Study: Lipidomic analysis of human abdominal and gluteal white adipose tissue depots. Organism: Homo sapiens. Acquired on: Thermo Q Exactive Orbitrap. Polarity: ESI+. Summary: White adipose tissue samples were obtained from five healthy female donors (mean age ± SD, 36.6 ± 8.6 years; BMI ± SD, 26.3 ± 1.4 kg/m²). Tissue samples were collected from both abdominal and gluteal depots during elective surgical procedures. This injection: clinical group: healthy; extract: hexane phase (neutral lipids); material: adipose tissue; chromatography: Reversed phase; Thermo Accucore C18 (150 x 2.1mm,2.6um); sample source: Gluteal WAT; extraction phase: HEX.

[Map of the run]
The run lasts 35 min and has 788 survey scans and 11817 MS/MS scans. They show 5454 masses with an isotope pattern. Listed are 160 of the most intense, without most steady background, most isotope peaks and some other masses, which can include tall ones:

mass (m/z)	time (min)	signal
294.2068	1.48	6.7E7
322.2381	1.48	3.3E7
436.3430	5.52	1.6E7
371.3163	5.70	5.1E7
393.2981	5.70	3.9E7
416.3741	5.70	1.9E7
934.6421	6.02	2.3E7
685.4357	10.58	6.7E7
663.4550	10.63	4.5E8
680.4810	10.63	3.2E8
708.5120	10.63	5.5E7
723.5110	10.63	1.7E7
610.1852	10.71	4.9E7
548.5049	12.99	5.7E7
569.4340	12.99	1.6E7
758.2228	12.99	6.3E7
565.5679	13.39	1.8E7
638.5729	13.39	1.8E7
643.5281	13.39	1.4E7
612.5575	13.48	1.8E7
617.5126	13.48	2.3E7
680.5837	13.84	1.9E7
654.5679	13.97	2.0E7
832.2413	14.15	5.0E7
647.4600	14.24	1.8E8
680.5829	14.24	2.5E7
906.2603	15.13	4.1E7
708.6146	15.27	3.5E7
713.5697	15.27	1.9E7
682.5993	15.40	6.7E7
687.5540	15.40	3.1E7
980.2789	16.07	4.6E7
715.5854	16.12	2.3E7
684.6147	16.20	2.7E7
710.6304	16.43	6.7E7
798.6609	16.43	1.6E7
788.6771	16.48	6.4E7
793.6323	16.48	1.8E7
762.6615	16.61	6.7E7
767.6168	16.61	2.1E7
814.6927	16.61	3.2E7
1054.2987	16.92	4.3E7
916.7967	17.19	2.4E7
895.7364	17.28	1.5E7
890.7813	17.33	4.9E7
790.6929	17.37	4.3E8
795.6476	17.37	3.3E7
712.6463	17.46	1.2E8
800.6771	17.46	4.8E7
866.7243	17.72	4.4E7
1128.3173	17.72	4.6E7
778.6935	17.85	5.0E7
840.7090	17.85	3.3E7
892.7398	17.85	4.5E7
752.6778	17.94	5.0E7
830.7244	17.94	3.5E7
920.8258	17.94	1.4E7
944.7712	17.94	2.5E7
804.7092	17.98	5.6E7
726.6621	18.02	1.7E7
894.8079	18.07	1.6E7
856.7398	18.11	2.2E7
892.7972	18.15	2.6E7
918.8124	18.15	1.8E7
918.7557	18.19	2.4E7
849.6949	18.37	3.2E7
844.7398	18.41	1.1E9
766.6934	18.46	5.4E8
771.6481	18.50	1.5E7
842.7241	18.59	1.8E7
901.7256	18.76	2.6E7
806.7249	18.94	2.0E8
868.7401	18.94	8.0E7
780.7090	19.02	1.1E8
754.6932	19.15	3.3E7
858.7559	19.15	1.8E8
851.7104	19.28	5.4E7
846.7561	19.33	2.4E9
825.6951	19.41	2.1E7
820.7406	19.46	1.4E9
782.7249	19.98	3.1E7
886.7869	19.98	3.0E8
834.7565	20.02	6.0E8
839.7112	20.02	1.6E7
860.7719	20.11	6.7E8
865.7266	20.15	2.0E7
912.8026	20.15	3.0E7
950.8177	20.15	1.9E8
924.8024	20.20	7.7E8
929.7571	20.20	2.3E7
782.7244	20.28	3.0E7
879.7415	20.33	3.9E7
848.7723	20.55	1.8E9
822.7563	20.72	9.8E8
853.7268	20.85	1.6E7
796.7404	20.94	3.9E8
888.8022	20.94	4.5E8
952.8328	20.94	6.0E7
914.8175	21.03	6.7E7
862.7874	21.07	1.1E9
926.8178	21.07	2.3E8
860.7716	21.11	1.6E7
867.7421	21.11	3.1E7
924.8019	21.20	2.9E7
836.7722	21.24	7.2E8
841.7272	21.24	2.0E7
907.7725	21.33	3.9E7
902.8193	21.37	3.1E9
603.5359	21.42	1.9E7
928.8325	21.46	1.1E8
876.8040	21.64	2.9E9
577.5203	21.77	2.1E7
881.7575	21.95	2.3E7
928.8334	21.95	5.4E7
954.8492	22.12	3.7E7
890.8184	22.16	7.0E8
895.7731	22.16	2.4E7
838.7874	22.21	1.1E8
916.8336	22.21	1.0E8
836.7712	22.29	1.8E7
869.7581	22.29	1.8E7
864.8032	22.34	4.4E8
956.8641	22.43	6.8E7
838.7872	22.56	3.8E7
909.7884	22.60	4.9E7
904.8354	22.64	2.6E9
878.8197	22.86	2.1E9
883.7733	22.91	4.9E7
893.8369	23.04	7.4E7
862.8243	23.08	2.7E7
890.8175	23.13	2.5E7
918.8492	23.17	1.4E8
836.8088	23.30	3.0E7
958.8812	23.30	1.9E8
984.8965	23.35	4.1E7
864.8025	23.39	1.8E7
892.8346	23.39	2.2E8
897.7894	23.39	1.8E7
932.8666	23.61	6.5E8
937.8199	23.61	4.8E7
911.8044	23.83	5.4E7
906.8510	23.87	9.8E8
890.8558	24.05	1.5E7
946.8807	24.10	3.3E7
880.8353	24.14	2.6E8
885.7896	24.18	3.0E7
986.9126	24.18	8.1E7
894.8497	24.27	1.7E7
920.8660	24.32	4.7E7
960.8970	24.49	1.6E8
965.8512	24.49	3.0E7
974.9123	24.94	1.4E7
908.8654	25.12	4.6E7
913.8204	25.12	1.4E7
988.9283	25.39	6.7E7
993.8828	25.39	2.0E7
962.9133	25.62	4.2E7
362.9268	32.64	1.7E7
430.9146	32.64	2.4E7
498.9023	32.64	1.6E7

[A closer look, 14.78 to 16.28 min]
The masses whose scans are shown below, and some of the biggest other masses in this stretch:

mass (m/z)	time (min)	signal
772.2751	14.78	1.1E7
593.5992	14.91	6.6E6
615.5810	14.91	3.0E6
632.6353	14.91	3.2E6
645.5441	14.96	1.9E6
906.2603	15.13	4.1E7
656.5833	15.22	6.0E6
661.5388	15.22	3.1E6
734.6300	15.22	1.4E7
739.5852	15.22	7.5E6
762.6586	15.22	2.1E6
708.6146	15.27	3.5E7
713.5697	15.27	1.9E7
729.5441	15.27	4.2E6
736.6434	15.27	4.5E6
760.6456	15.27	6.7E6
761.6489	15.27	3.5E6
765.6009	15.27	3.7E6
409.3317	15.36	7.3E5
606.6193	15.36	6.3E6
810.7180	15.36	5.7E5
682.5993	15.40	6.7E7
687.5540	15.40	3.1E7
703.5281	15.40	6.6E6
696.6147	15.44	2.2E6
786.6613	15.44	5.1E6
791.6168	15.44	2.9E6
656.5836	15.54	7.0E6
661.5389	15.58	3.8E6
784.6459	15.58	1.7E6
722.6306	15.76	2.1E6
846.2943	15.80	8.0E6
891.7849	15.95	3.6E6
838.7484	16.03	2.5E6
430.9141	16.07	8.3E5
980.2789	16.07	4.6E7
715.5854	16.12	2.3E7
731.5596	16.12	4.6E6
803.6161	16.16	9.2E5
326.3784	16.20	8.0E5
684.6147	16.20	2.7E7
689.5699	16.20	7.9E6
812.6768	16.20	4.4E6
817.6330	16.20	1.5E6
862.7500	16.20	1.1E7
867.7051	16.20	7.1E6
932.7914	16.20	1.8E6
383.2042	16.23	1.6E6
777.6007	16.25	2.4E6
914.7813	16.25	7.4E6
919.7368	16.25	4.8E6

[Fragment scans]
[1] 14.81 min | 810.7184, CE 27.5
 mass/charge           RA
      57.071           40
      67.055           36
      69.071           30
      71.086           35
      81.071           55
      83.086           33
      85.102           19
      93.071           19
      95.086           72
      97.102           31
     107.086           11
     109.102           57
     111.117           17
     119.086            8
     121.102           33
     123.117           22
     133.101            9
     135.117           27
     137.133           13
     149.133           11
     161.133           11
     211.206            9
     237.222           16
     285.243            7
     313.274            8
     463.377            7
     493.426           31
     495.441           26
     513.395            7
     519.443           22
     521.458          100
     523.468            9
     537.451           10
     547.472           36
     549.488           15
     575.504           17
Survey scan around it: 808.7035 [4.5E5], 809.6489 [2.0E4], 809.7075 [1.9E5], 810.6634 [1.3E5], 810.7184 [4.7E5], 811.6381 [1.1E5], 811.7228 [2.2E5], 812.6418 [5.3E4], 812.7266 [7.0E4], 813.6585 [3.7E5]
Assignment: Likely formula C49H92O7 ([M+NH4]+, ion C49H96NO7+). Estimated probability 0.83. Likely class: Glycerolipids.
Fragment ions: 57.071: C4H9+; 67.055: C5H7+; 69.071: C5H9+; 71.086: C5H11+; 81.071: C6H9+; 83.086: C6H11+; 85.102: C6H13+; 93.071: C7H9+; 95.086: C7H11+; 97.102: C7H13+; 107.086: C8H11+; 109.102: C8H13+; 111.117: C8H15+; 119.086: C9H11+; 133.101: C10H13+; 137.133: C10H17+; 161.133: C12H17+; 211.206: C14H27O+; 237.222: C16H29O+; 285.243: C17H33O3+; 313.274: C19H37O3+; 493.426: C31H57O4+; 521.458: C33H61O4+; 549.488: C35H65O4+

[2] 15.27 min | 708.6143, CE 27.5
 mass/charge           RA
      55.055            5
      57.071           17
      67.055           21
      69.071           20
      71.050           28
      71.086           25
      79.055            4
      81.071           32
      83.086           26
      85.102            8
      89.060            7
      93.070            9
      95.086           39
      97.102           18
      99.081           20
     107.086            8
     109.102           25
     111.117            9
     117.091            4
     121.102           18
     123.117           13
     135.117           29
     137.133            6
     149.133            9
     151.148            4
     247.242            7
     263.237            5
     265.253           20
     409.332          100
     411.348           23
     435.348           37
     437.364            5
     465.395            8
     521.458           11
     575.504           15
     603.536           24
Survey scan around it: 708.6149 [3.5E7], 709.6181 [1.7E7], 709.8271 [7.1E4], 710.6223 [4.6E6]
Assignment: Lipid: TG 40:2 (C43H78O6, [M+NH4]+). Only the total of carbons and double bonds is known.
Fragment ions: 55.055: C4H7+; 57.071: C4H9+; 67.055: C5H7+; 69.071: C5H9+; 71.050: C4H7O+; 71.086: C5H11+; 79.055: C6H7+; 81.071: C6H9+; 83.086: C6H11+; 85.102: C6H13+; 93.070: C7H9+; 95.086: C7H11+; 97.102: C7H13+; 99.081: C6H11O+; 107.086: C8H11+; 109.102: C8H13+; 111.117: C8H15+; 117.091: C6H13O2+; 137.133: C10H17+; 151.148: C11H19+; 247.242: C18H31+; 263.237: C18H31O+; 265.253: C18H33O+; 409.332: C25H45O4+; 411.348: C25H47O4+; 435.348: C27H47O4+; 437.364: C27H49O4+; 465.395: C29H53O4+; 521.458: C33H61O4+; 575.504: C37H67O4+; 603.536: C39H71O4+

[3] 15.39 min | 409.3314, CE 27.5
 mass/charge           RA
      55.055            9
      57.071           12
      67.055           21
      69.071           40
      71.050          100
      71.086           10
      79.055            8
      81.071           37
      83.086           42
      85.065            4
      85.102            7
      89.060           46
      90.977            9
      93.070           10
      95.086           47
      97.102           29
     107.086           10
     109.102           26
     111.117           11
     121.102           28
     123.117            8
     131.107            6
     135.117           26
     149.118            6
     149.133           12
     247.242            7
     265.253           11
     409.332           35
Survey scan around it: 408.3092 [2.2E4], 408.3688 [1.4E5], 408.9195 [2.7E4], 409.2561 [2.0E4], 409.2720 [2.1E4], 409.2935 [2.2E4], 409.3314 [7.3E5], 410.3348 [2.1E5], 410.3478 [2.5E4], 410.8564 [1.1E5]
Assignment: Appears at about the same time as scan 2, whose fragments include this mass, so it may be a piece formed before the scan. Going by this scan only: Ion formula C25H45O4+; adduct and structure open. Estimated probability 0.98.
Fragment ions: 55.055: C4H7+; 57.071: C4H9+; 67.055: C5H7+; 69.071: C5H9+; 71.050: C4H7O+; 71.086: C5H11+; 79.055: C6H7+; 81.071: C6H9+; 83.086: C6H11+; 85.065: C5H9O+; 85.102: C6H13+; 93.070: C7H9+; 95.086: C7H11+; 97.102: C7H13+; 107.086: C8H11+; 109.102: C8H13+; 111.117: C8H15+; 131.107: C7H15O2+; 265.253: C18H33O+; 409.332: precursor

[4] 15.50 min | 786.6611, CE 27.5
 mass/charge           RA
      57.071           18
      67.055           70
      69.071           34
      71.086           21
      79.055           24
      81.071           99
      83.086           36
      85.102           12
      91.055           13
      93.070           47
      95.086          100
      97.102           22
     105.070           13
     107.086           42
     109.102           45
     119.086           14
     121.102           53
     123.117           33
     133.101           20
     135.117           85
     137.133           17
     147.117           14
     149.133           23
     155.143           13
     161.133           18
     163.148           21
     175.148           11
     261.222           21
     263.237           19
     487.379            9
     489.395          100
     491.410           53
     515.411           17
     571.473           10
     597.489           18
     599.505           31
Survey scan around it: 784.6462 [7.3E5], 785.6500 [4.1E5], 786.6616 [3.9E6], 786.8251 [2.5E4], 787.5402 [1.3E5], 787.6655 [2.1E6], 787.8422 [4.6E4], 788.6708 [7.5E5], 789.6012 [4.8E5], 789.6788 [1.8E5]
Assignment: Level 3: TG 46:5 | C49H84O6 | [M+NH4]+. Sum composition; the individual chains are not resolved.
Fragment ions: 57.071: C4H9+; 67.055: C5H7+; 69.071: C5H9+; 71.086: C5H11+; 79.055: C6H7+; 81.071: C6H9+; 83.086: C6H11+; 85.102: C6H13+; 91.055: C7H7+; 93.070: C7H9+; 95.086: C7H11+; 97.102: C7H13+; 105.070: C8H9+; 107.086: C8H11+; 109.102: C8H13+; 119.086: C9H11+; 133.101: C10H13+; 137.133: C10H17+; 147.117: C11H15+; 155.143: C10H19O+; 161.133: C12H17+; 163.148: C12H19+; 175.148: C13H19+; 261.222: C18H29O+; 263.237: C18H31O+; 487.379: C31H51O4+; 489.395: C31H53O4+; 491.410: C31H55O4+; 515.411: C33H55O4+; 571.473: C37H63O4+; 597.489: C39H65O4+; 599.505: C39H67O4+

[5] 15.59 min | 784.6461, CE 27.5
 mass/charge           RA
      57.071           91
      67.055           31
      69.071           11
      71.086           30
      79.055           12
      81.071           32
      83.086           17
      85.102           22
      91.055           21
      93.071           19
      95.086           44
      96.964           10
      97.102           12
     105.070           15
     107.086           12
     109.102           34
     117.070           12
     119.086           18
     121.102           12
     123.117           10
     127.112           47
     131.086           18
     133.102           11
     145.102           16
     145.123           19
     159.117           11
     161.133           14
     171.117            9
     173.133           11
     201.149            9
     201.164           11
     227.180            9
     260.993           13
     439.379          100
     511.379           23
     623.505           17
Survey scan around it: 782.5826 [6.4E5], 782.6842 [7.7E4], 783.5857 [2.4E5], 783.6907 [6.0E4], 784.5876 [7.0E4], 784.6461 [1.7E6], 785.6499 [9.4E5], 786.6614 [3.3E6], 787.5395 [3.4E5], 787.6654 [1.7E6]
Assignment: triacylglycerol; TG 46:6; C49H82O6; [M+NH4]+. Sum composition; the individual chains are not resolved.
Fragment ions: 57.071: C4H9+; 67.055: C5H7+; 69.071: C5H9+; 71.086: C5H11+; 79.055: C6H7+; 81.071: C6H9+; 83.086: C6H11+; 85.102: C6H13+; 91.055: C7H7+; 93.071: C7H9+; 95.086: C7H11+; 97.102: C7H13+; 105.070: C8H9+; 107.086: C8H11+; 109.102: C8H13+; 117.070: C9H9+; 119.086: C9H11+; 127.112: C8H15O+; 131.086: C10H11+; 133.102: C10H13+; 145.102: C11H13+; 145.123: C8H17O2+; 159.117: C12H15+; 161.133: C12H17+; 171.117: C13H15+; 173.133: C13H17+; 201.149: C11H21O3+; 201.164: C15H21+; 227.180: C17H23+; 439.379: C27H51O4+; 511.379: C33H51O4+; 623.505: C41H67O4+

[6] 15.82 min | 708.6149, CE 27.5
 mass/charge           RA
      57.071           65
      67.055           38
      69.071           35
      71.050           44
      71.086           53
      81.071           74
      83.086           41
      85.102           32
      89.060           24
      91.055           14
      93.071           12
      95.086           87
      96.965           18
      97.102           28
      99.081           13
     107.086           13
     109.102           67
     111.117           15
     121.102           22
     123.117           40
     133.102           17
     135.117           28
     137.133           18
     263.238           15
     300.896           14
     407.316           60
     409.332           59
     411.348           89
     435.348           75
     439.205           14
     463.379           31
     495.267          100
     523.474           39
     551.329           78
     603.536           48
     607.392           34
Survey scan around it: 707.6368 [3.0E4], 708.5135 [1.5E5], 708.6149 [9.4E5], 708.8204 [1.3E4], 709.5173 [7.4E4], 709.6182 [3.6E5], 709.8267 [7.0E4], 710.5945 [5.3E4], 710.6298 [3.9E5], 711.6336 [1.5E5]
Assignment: Level 3: TG 40:2 | C43H78O6 | [M+NH4]+.
Fragment ions: 57.071: C4H9+; 67.055: C5H7+; 69.071: C5H9+; 71.050: C4H7O+; 71.086: C5H11+; 81.071: C6H9+; 83.086: C6H11+; 85.102: C6H13+; 91.055: C7H7+; 93.071: C7H9+; 95.086: C7H11+; 97.102: C7H13+; 99.081: C6H11O+; 107.086: C8H11+; 109.102: C8H13+; 111.117: C8H15+; 133.102: C10H13+; 137.133: C10H17+; 263.238: C18H31O+; 407.316: C25H43O4+; 409.332: C25H45O4+; 411.348: C25H47O4+; 435.348: C27H47O4+; 463.379: C29H51O4+; 523.474: C33H63O4+; 603.536: C39H71O4+

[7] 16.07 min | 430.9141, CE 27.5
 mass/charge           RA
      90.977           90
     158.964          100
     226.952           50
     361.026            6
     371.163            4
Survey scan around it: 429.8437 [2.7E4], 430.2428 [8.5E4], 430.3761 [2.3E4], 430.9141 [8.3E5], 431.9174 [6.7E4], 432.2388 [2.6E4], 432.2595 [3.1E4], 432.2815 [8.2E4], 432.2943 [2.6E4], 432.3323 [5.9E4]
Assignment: Reads as salt cluster ion. Estimated probability 0.84.

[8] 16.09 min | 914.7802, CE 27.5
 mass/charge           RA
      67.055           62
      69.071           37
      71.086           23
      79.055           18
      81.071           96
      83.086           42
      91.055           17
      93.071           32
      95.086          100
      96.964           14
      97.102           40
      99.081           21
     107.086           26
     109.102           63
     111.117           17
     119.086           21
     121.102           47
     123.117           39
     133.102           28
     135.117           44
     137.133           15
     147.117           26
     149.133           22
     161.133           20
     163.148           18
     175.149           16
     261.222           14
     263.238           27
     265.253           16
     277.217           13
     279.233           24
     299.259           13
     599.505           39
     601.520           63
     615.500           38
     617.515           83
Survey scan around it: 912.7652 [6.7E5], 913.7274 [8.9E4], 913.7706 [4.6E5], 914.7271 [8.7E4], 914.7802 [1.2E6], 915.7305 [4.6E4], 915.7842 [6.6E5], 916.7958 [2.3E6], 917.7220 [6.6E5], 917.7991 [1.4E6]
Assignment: Tentative composition C57H104NO7+.
Fragment ions: 67.055: C5H7+; 69.071: C5H9+; 71.086: C5H11+; 79.055: C6H7+; 81.071: C6H9+; 83.086: C6H11+; 91.055: C7H7+; 93.071: C7H9+; 95.086: C7H11+; 97.102: C7H13+; 99.081: C6H11O+; 107.086: C8H11+; 109.102: C8H13+; 111.117: C8H15+; 119.086: C9H11+; 133.102: C10H13+; 137.133: C10H17+; 147.117: C11H15+; 161.133: C12H17+; 163.148: C12H19+; 175.149: C13H19+; 261.222: C18H29O+; 263.238: C18H31O+; 265.253: C18H33O+; 277.217: C18H29O2+; 279.233: C18H31O2+; 299.259: C18H35O3+; 599.505: C39H67O4+; 601.520: C39H69O4+; 615.500: C39H67O5+; 617.515: C39H69O5+

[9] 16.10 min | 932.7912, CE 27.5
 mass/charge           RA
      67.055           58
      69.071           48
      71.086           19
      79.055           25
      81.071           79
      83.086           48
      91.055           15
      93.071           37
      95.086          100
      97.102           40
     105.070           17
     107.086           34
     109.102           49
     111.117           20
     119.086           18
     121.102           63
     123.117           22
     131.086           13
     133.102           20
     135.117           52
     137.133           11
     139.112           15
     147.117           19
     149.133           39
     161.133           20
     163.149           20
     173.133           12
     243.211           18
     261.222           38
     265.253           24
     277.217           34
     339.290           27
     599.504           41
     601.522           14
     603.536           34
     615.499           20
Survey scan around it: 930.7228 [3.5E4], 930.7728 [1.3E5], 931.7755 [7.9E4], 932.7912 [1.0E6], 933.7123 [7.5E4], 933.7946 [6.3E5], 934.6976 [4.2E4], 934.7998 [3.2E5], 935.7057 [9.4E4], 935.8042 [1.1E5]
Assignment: Tentative composition C57H106NO8+.
Fragment ions: 67.055: C5H7+; 69.071: C5H9+; 71.086: C5H11+; 79.055: C6H7+; 81.071: C6H9+; 83.086: C6H11+; 91.055: C7H7+; 93.071: C7H9+; 95.086: C7H11+; 97.102: C7H13+; 105.070: C8H9+; 107.086: C8H11+; 109.102: C8H13+; 111.117: C8H15+; 119.086: C9H11+; 131.086: C10H11+; 133.102: C10H13+; 137.133: C10H17+; 139.112: C9H15O+; 147.117: C11H15+; 161.133: C12H17+; 163.149: C12H19+; 173.133: C13H17+; 243.211: C18H27+; 261.222: C18H29O+; 265.253: C18H33O+; 277.217: C18H29O2+; 339.290: C21H39O3+; 599.504: C39H67O4+; 601.522: C39H69O4+; 603.536: C39H71O4+

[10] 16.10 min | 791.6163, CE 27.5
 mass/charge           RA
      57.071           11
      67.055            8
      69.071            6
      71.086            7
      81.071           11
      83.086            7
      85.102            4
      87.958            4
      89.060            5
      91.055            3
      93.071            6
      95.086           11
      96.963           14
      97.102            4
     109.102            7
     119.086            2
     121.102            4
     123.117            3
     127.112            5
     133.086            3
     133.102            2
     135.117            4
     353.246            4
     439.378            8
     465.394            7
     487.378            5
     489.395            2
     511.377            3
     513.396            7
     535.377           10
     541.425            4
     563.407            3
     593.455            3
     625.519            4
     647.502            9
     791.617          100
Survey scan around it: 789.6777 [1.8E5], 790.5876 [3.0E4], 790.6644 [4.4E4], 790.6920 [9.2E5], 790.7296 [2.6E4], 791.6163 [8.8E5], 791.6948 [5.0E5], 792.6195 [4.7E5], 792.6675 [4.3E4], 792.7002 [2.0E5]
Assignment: This mass peaks at the same time as that of scan 4, and the two masses fit one molecule, C49H84O6, as [M+NH4]+ there and [M+Na]+ here. Without that clue: By mass alone: 133.102 C10H13+, 133.086 C6H13O3+, 127.112 C8H15O+, 119.086 C9H11+, 109.102 C8H13+, 97.102 C7H13+, 95.086 C7H11+, 93.071 C7H9+, 91.055 C7H7+, 89.060 C4H9O2+, 85.102 C6H13+, 83.086 C6H11+, 81.071 C6H9+, 71.086 C5H11+, 69.071 C5H9+, 67.055 C5H7+, 57.071 C4H9+. Often a marker: 133.086 (polyethylene glycol unit), 91.055 (benzyl or tropylium), 89.060 (polyethylene glycol unit); isomers are possible.

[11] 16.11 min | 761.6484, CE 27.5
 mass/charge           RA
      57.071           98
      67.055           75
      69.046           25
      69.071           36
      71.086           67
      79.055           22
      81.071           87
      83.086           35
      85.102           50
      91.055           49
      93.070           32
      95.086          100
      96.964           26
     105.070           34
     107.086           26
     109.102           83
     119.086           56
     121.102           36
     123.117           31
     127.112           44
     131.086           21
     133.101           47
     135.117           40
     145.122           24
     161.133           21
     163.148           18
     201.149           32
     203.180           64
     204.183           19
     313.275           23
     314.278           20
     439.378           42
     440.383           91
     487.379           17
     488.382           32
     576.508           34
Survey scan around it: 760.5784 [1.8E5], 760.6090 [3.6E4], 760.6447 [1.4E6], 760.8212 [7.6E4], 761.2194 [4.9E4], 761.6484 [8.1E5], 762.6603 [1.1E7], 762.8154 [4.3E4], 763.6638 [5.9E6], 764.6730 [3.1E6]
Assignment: Tentative composition C47H86NO6+.

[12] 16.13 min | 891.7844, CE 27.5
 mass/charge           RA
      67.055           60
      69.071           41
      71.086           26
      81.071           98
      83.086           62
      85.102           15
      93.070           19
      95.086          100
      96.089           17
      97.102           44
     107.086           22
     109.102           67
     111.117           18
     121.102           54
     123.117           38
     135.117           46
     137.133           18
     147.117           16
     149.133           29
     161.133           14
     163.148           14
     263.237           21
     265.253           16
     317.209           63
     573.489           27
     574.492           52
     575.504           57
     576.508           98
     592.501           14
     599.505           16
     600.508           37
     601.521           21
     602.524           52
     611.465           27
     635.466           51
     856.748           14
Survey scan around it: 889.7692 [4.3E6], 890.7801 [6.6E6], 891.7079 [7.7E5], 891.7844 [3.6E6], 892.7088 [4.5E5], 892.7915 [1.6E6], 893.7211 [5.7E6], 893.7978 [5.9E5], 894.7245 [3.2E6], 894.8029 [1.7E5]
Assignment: Tentative composition C55H104NO7+.

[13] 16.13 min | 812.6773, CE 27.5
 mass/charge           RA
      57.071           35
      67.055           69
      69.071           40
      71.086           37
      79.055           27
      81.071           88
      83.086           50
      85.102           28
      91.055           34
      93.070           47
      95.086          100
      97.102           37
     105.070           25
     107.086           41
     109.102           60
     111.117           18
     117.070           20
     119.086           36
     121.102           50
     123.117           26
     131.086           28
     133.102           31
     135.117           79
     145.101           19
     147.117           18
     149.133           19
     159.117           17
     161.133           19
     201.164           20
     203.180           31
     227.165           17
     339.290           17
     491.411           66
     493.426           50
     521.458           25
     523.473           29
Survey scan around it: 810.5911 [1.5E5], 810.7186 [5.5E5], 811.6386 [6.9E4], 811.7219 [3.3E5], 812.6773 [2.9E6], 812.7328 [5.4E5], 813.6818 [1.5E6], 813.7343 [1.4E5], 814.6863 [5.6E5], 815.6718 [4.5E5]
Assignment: Likely formula C51H86O6 ([M+NH4]+, ion C51H90NO6+). Estimated probability 0.92. Likely class: Glycerolipids.
Fragment ions: 57.071: C4H9+; 67.055: C5H7+; 69.071: C5H9+; 71.086: C5H11+; 79.055: C6H7+; 81.071: C6H9+; 83.086: C6H11+; 85.102: C6H13+; 91.055: C7H7+; 93.070: C7H9+; 95.086: C7H11+; 97.102: C7H13+; 105.070: C8H9+; 107.086: C8H11+; 109.102: C8H13+; 111.117: C8H15+; 117.070: C9H9+; 119.086: C9H11+; 131.086: C10H11+; 133.102: C10H13+; 145.101: C11H13+; 147.117: C11H15+; 159.117: C12H15+; 161.133: C12H17+; 201.164: C15H21+; 203.180: C15H23+; 227.165: C13H23O3+; 339.290: C21H39O3+; 491.411: C31H55O4+; 493.426: C31H57O4+; 521.458: C33H61O4+; 523.473: C33H63O4+

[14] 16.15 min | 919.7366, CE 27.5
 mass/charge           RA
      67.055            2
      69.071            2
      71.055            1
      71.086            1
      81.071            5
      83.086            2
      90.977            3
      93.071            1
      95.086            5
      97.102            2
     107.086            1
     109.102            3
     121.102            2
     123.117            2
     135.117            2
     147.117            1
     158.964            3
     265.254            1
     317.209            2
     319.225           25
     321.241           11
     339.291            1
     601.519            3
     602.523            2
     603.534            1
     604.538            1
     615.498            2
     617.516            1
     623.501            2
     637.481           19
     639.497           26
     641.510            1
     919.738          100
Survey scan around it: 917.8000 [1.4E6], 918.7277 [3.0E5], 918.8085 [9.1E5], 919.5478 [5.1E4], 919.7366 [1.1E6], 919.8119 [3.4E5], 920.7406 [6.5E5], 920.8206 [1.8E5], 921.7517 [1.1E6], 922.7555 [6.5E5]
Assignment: Tentative composition C57H100NaO7+.
Fragment ions: 67.055: C5H7+; 69.071: C5H9+; 71.086: C5H11+; 81.071: C6H9+; 83.086: C6H11+; 93.071: C7H9+; 95.086: C7H11+; 97.102: C7H13+; 107.086: C8H11+; 109.102: C8H13+; 147.117: C11H15+; 265.254: C18H33O+; 317.209: C18H30NaO3+; 319.225: C18H32NaO3+; 321.241: C18H34NaO3+; 339.291: C21H39O3+; 601.519: C37H70NaO4+; 603.534: C37H72NaO4+; 615.498: C37H68NaO5+; 637.481: C39H66NaO5+; 639.497: C39H68NaO5+; 919.738: precursor

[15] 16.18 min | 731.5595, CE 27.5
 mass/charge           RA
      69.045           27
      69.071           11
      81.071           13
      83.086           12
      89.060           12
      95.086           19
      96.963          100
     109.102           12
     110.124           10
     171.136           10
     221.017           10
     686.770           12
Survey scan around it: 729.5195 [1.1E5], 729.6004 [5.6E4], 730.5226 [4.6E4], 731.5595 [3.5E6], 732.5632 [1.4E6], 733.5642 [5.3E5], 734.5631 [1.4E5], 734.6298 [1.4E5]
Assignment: Tentative composition C41H80O8P+. A better scan would help confirm this.

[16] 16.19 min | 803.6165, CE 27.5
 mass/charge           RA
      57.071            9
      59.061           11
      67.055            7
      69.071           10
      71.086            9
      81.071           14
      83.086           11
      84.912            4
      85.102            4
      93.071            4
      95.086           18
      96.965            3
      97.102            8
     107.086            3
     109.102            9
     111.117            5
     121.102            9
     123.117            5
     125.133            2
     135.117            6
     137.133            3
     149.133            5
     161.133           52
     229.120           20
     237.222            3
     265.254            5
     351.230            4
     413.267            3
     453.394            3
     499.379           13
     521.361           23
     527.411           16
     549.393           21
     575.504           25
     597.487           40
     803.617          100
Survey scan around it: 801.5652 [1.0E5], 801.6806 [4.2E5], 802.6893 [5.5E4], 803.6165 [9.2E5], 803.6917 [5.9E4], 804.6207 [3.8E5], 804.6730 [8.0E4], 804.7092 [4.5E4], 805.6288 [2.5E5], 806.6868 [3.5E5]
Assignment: Tentative composition C50H84NaO6+.
Fragment ions: 57.071: C4H9+; 67.055: C5H7+; 69.071: C5H9+; 71.086: C5H11+; 81.071: C6H9+; 83.086: C6H11+; 85.102: C6H13+; 93.071: C7H9+; 95.086: C7H11+; 97.102: C7H13+; 107.086: C8H11+; 109.102: C8H13+; 111.117: C8H15+; 125.133: C9H17+; 137.133: C10H17+; 161.133: C12H17+; 229.120: C13H18NaO2+; 237.222: C16H29O+; 265.254: C18H33O+; 351.230: C22H32NaO2+; 413.267: C24H38NaO4+; 453.394: C26H54NaO4+; 521.361: C32H50NaO4+; 549.393: C34H54NaO4+; 597.487: C37H66NaO4+; 803.617: precursor

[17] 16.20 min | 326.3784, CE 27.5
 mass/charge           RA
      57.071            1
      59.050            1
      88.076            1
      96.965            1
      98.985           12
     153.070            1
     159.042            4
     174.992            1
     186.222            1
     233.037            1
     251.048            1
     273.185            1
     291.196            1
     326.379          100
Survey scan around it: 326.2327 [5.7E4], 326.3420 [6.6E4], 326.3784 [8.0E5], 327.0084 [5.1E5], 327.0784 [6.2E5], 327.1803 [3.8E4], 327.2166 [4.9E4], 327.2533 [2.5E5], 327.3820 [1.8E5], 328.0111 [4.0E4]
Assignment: Tentative composition C22H48N+.

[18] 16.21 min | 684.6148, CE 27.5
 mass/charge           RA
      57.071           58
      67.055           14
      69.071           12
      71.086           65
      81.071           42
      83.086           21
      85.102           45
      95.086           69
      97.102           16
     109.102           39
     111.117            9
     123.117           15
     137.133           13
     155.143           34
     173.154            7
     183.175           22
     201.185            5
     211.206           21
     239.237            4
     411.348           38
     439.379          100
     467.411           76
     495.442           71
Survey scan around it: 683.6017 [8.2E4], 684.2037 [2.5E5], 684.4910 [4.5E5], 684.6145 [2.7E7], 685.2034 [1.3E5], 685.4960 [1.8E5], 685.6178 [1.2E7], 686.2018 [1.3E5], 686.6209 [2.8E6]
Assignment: triacylglycerol; TG 38:0; C41H78O6; [M+NH4]+. Sum composition; the individual chains are not resolved.
Fragment ions: 57.071: C4H9+; 67.055: C5H7+; 69.071: C5H9+; 71.086: C5H11+; 81.071: C6H9+; 83.086: C6H11+; 85.102: C6H13+; 95.086: C7H11+; 97.102: C7H13+; 109.102: C8H13+; 111.117: C8H15+; 137.133: C10H17+; 155.143: C10H19O+; 173.154: C10H21O2+; 183.175: C12H23O+; 201.185: C12H25O2+; 211.206: C14H27O+; 239.237: C16H31O+; 411.348: C25H47O4+; 439.379: C27H51O4+; 467.411: C29H55O4+; 495.442: C31H59O4+

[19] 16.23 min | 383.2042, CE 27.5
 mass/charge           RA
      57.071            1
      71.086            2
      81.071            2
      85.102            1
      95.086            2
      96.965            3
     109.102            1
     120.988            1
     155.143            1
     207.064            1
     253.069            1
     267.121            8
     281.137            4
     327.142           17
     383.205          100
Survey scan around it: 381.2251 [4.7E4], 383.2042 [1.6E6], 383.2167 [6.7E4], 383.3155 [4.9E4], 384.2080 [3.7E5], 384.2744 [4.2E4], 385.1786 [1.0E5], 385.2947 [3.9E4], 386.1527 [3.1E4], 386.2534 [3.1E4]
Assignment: [M+Na]+ of C18H32O7, probably Tributyl citrate, CCCCOC(=O)CC(O)(CC(=O)OCCCC)C(=O)OCCCC. Estimated probability 0.88. Likely class: Carboxylic acids and derivatives.
Structure candidates for C18H32O7 [M+Na]+, most likely first: Tributyl citrate, CCCCOC(=O)CC(O)(CC(=O)OCCCC)C(=O)OCCCC (88%); tris(2-methylpropyl) 2-hydroxypropane-1,2,3-tricarboxylate, CC(C)COC(=O)CC(O)(CC(=O)OCC(C)C)C(=O)OCC(C)C (6%); not listed (6%)
Fragment ions: 57.071: C4H9+; 71.086: C5H11+; 81.071: C6H9+; 85.102: C6H13+; 95.086: C7H11+; 109.102: C8H13+; 155.143: C10H19O+; 207.064: C9H12NaO4+; 253.069: C10H14NaO6+; 267.121: C12H20NaO5+; 281.137: C13H22NaO5+; 327.142: C14H24NaO7+; 383.205: precursor

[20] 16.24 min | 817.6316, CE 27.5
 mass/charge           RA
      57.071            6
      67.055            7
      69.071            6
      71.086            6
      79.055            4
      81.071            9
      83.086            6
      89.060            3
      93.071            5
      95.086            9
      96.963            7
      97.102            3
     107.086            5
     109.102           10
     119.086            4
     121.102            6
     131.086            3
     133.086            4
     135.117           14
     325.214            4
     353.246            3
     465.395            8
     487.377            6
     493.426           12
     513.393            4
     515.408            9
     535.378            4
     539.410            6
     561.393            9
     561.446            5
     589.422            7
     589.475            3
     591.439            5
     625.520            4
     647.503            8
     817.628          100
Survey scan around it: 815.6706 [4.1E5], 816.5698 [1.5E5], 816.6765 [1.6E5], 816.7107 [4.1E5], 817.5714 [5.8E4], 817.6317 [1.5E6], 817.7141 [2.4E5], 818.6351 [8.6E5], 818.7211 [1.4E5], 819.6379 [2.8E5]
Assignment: Elutes with scan 13, and the two masses fit one molecule, C51H86O6, as [M+NH4]+ there and [M+Na]+ here. From this scan alone: By mass alone: 133.086 C6H13O3+, 131.086 C10H11+, 119.086 C9H11+, 109.102 C8H13+, 107.086 C8H11+, 97.102 C7H13+, 95.086 C7H11+, 93.071 C7H9+, 89.060 C4H9O2+, 83.086 C6H11+, 81.071 C6H9+, 79.055 C6H7+, 71.086 C5H11+, 69.071 C5H9+, 67.055 C5H7+, 57.071 C4H9+. Often a marker: 133.086 (polyethylene glycol unit), 89.060 (polyethylene glycol unit); isomers are possible.

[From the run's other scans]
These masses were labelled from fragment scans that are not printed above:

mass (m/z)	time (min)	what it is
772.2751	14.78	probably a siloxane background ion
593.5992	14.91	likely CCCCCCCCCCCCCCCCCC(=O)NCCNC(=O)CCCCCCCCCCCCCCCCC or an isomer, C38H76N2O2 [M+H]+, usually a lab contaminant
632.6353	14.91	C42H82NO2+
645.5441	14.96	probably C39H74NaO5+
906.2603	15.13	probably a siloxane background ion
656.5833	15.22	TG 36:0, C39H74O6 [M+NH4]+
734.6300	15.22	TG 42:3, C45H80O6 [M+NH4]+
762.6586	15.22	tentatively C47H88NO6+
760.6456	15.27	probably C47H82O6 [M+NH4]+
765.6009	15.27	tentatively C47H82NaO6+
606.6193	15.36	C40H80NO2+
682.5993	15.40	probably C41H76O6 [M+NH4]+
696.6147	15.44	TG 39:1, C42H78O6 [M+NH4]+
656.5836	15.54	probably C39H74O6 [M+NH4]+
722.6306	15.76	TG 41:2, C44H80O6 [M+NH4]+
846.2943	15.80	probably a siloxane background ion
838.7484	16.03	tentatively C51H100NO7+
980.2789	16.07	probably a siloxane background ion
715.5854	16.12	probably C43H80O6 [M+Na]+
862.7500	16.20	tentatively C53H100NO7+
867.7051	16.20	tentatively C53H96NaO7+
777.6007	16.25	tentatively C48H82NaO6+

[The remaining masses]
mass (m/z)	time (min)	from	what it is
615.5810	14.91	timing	probably [M+Na]+ of the molecule that gives 593.5992 (C38H76N2O2), usually a lab contaminant
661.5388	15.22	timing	probably [M+Na]+ of the molecule that gives 656.5833 (TG 36:0)
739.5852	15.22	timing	probably [M+Na]+ of the molecule that gives 734.6300 (TG 42:3)
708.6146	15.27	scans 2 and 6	TG 40:2, C43H78O6 [M+NH4]+
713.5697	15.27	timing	probably [M+Na]+ of the molecule that gives 708.6146 (TG 40:2)
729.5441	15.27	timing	probably [M+K]+ of the molecule that gives 708.6146 (TG 40:2)
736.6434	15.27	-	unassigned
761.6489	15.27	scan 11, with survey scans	probably an isotope peak of 760.6456
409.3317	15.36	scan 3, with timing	C25H45O4+, probably an in-source fragment of the molecule that gives 708.6146 (TG 40:2)
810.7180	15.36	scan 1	probably C49H92O7 [M+NH4]+
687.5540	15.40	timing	probably [M+Na]+ of the molecule that gives 682.5993 (C41H76O6)
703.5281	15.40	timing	probably [M+K]+ of the molecule that gives 682.5993 (C41H76O6)
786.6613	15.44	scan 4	TG 46:5, C49H84O6 [M+NH4]+
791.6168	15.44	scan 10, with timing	probably [M+Na]+ of the molecule that gives 786.6613 (TG 46:5)
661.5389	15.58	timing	probably [M+Na]+ of the molecule that gives 656.5836 (C39H74O6)
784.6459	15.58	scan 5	TG 46:6, C49H82O6 [M+NH4]+
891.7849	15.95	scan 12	perhaps an isotope peak of C55H104NO7+
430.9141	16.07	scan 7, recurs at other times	probably a salt cluster ion (perhaps background, or a peak's tail)
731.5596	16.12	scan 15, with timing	tentatively C41H80O8P+, though it may just be [M+K]+ of the molecule that gives 715.5854 (C43H80O6)
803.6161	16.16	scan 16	tentatively C50H84NaO6+
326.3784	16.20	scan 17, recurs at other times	tentatively C22H48N+ (perhaps background, or a peak's tail)
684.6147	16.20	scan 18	TG 38:0, C41H78O6 [M+NH4]+
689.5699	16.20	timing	probably [M+Na]+ of the molecule that gives 684.6147 (TG 38:0)
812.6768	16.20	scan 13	probably C51H86O6 [M+NH4]+
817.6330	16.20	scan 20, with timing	probably [M+Na]+ of the molecule that gives 812.6768 (C51H86O6)
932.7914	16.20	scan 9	tentatively C57H106NO8+
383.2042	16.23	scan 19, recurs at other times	likely Tributyl citrate, C18H32O7 [M+Na]+, usually a lab contaminant (perhaps background, or a peak's tail)
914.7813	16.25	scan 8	tentatively C57H104NO7+
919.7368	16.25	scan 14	tentatively C57H100NaO7+

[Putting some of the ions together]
- At 14.91 min, 2 masses probably come from one molecule, likely CCCCCCCCCCCCCCCCCC(=O)NCCNC(=O)CCCCCCCCCCCCCCCCC or an isomer (C38H76N2O2), usually a lab contaminant: 593.5992 [M+H]+ and 615.5810 [M+Na]+.
- At 15.22 min, 2 masses probably come from one molecule, TG 42:3 (C45H80O6): 734.6300 [M+NH4]+ and 739.5852 [M+Na]+.
- At 15.22 min, 2 masses probably come from one molecule, TG 36:0 (C39H74O6): 656.5833 [M+NH4]+ and 661.5388 [M+Na]+.
- At 15.27 min, 4 masses probably come from one molecule, TG 40:2 (C43H78O6): 708.6146 [M+NH4]+, 713.5697 [M+Na]+, 729.5441 [M+K]+ and 409.3317 fragment.
- At 15.40 min, 3 masses probably come from one molecule, C41H76O6: 682.5993 [M+NH4]+, 687.5540 [M+Na]+ and 703.5281 [M+K]+.
- At 15.44 min, 2 masses probably come from one molecule, TG 46:5 (C49H84O6): 786.6613 [M+NH4]+ and 791.6168 [M+Na]+.
- At 15.54 min, 2 masses probably come from one molecule, C39H74O6: 656.5836 [M+NH4]+ and 661.5389 [M+Na]+.
- At 16.20 min, 2 masses probably come from one molecule, TG 38:0 (C41H78O6): 684.6147 [M+NH4]+ and 689.5699 [M+Na]+.
- At 16.20 min, 2 masses probably come from one molecule, C51H86O6: 812.6768 [M+NH4]+ and 817.6330 [M+Na]+.